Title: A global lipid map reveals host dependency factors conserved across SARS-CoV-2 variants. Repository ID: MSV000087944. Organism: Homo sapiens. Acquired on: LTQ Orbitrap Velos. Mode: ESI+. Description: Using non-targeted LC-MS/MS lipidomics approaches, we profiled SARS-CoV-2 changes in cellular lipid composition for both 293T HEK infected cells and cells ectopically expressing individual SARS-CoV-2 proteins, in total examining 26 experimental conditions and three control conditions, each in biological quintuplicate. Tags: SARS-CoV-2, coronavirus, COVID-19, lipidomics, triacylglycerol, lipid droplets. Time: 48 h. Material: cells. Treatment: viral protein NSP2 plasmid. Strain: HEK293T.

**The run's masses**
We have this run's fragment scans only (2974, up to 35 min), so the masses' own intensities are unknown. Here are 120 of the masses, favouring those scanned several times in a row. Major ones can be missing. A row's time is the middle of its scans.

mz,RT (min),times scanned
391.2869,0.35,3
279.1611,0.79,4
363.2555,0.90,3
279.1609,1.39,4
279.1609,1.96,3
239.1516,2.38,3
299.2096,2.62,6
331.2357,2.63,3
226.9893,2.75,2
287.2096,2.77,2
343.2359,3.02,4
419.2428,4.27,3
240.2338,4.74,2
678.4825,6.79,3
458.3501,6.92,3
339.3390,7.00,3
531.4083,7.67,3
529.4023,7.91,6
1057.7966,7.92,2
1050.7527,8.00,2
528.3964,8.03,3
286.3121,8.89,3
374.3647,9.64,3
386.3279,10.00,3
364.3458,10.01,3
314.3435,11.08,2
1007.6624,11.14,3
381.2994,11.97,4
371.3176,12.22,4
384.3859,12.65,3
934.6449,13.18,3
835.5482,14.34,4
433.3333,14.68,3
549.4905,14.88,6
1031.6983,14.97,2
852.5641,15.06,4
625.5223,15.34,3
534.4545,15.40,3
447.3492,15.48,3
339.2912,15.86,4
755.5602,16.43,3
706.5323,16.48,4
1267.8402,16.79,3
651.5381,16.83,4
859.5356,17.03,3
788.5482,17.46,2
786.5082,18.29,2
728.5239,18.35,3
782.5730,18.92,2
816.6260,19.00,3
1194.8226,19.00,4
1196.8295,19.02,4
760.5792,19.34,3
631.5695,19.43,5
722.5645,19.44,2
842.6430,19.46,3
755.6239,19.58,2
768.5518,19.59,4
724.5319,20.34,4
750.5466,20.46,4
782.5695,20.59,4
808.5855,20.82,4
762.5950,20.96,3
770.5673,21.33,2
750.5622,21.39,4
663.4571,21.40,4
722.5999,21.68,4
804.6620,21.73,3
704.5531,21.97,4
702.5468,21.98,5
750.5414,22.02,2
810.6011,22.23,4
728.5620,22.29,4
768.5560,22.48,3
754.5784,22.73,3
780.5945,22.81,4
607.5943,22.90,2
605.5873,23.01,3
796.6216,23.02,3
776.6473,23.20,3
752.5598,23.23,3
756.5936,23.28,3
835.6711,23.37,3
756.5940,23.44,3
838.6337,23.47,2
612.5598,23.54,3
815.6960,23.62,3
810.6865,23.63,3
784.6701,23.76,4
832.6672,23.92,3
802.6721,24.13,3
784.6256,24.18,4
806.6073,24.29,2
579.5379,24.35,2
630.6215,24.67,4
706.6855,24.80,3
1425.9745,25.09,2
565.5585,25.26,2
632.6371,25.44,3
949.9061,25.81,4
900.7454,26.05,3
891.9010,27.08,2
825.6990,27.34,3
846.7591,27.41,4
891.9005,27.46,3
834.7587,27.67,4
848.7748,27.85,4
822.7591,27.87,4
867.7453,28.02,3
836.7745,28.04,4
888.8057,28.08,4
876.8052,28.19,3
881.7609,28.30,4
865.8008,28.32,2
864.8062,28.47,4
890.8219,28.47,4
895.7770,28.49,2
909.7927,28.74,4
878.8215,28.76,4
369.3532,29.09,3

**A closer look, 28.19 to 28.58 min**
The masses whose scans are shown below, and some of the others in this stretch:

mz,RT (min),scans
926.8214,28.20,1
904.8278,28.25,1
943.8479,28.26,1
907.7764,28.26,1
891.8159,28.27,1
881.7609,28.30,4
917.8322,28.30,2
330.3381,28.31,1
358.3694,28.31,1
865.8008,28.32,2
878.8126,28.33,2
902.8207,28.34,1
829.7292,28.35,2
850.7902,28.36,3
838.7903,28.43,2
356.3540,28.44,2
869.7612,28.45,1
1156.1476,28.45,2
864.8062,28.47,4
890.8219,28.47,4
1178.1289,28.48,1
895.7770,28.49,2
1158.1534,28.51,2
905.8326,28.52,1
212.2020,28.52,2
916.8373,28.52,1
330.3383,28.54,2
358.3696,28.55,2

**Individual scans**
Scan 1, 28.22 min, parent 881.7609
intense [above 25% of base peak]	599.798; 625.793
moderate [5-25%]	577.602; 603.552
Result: The ion is C55H102NaO6+. This scan alone may not settle the call. Some main peaks are unassigned, so the spectrum may be mixed.

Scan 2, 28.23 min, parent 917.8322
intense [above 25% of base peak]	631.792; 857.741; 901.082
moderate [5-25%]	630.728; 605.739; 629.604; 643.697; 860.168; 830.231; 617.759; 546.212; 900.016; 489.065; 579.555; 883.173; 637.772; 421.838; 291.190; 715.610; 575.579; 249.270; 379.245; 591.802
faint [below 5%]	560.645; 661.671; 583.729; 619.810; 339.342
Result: Ion formula probably C57H109N2O6+. This ion alone may not settle the call.

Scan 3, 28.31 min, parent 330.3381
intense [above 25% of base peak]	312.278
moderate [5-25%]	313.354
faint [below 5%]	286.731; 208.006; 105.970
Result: Ion formula probably C20H44NO2+. Some main peaks are unassigned, so the spectrum may be mixed.

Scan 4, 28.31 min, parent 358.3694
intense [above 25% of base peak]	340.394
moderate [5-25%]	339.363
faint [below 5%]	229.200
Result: The ion is C22H48NO2+. This scan alone may not settle the call. Some main peaks are unassigned, so the spectrum may be mixed.

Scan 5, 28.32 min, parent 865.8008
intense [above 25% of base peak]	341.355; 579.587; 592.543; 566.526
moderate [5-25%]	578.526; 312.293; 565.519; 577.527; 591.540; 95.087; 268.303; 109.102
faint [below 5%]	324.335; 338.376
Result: Ion formula probably C53H105N2O6+. This scan alone may not settle the call. Estimated probability 0.77.
Peak formulas, by exact mass: 95.087 C7H11+; 109.102 C8H13+; 341.355 C21H45N2O+; 579.587 C37H75N2O2+

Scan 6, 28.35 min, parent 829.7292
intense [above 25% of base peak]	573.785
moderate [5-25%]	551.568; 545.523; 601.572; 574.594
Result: The ion is C51H98NaO6+. This scan alone may not settle the call. Some main peaks are unassigned, so the spectrum may be mixed.

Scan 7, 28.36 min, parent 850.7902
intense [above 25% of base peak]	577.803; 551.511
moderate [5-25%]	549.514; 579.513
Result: Ion formula probably C53H104NO6+. Some main peaks are unassigned, so the spectrum may be mixed.

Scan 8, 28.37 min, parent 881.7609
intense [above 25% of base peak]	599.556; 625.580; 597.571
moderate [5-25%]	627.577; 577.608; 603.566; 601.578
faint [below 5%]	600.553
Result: The ion is C55H102NaO6+. This scan alone may not settle the call.

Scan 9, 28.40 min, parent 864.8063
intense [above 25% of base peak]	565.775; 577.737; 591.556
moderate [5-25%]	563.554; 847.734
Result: Ion formula probably C54H106NO6+.

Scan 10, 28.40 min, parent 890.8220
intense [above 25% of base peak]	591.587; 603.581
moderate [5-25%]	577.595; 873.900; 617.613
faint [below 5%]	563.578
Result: Ion formula probably C56H108NO6+. This scan alone may not settle the call.

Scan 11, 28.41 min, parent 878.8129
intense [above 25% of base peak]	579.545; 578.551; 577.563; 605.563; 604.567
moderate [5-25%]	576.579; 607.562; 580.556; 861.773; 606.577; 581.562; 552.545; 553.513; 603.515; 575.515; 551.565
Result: The ion is C55H106NO6+. What was isolated is the M+2 isotope of that ion.

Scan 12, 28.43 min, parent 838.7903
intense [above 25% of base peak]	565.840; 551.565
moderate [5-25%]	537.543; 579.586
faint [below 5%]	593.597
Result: Ion formula probably C52H104NO6+. Some main peaks are unassigned, so the spectrum may be mixed.

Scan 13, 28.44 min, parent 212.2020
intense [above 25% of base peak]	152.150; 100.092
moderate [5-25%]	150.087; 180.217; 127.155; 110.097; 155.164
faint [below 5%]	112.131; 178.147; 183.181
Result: Ion formula probably C13H26NO+. Some main peaks are unassigned, so the spectrum may be mixed.

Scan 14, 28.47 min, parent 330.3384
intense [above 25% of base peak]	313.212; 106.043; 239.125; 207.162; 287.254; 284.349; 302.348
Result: Ion formula probably C20H44NO2+. Some main peaks are unassigned, so the spectrum may be mixed.

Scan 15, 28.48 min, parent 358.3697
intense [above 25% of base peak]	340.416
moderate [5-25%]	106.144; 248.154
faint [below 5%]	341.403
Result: Ion formula probably C22H48NO2+.

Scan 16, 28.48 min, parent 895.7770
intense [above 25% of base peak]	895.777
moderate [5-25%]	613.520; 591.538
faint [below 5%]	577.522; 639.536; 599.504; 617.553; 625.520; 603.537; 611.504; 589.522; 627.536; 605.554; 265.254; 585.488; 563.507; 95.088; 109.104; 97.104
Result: Likely formula C56H104O6 ([M+Na]+, ion C56H104NaO6+). Estimated probability 0.98. Likely class: Glycerolipids.
Peak formulas, by exact mass: 265.254 C18H33O+; 563.507 C36H67O4+; 585.488 C36H66NaO4+; 589.522 C38H69O4+; 591.538 C38H71O4+; 611.504 C38H68NaO4+; 613.520 C38H70NaO4+; 625.520 C39H70NaO4+; 639.536 C40H72NaO4+; 895.777 precursor

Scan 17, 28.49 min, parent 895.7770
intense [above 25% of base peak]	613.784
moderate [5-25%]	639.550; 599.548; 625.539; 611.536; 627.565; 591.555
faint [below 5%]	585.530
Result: The ion is C56H104NaO6+. This scan alone may not settle the call.

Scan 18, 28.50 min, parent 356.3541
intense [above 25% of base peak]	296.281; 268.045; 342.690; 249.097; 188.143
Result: The ion is C22H46NO2+. Some main peaks are unassigned, so the spectrum may be mixed.

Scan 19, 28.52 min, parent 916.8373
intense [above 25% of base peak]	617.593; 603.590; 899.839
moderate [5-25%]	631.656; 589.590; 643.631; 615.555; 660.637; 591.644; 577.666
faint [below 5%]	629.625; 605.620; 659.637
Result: The ion is C58H110NO6+.

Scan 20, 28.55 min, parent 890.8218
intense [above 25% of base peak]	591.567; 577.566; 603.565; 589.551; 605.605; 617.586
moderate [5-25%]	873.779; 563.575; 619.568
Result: Elutes with scan 16, and the two masses fit one molecule, C56H104O6, as [M+Na]+ there and [M+NH4]+ here. The ion is then C56H108NO6+.

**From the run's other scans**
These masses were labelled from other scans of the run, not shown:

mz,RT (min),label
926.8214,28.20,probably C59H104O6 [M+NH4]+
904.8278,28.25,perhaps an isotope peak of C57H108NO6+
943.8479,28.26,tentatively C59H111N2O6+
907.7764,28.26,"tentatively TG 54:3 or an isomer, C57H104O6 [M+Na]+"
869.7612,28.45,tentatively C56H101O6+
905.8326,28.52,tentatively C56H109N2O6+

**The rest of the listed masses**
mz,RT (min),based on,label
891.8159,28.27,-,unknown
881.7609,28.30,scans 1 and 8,probably C55H102NaO6+ (the spectrum may be mixed)
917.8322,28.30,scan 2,tentatively C57H109N2O6+
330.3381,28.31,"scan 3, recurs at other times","tentatively C20H44NO2+ (the spectrum may be mixed) (perhaps background, or a peak's tail)"
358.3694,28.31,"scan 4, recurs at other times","probably C22H48NO2+ (the spectrum may be mixed) (perhaps background, or a peak's tail)"
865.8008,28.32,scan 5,tentatively C53H105N2O6+
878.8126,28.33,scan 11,perhaps an isotope peak of C55H106NO6+
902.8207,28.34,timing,probably [M+NH4]+ of the molecule that gives 907.7764 (tentatively TG 54:3 or an isomer)
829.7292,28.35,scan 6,probably C51H98NaO6+ (the spectrum may be mixed)
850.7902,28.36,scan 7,tentatively C53H104NO6+ (the spectrum may be mixed)
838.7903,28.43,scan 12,tentatively C52H104NO6+ (the spectrum may be mixed)
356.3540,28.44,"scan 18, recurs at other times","probably C22H46NO2+ (the spectrum may be mixed) (perhaps background, or a peak's tail)"
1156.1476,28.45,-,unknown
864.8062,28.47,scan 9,tentatively C54H106NO6+
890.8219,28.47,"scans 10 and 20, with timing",probably [M+NH4]+ of the molecule that gives 895.7770 (C56H104O6)
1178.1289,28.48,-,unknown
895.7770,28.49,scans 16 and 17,probably C56H104O6 [M+Na]+
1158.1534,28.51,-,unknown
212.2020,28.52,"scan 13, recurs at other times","tentatively C13H26NO+ (the spectrum may be mixed) (perhaps background, or a peak's tail)"
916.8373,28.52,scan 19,probably C58H110NO6+
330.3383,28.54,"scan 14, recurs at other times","tentatively C20H44NO2+ (the spectrum may be mixed) (perhaps background, or a peak's tail)"
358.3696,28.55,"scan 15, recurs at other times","tentatively C22H48NO2+ (perhaps background, or a peak's tail)"

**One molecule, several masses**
- At 28.26 min, 2 masses probably come from one molecule, tentatively TG 54:3 or an isomer (C57H104O6): 907.7764 [M+Na]+ and 902.8207 [M+NH4]+.
- At 28.49 min, 2 masses probably come from one molecule, C56H104O6: 895.7770 [M+Na]+ and 890.8219 [M+NH4]+.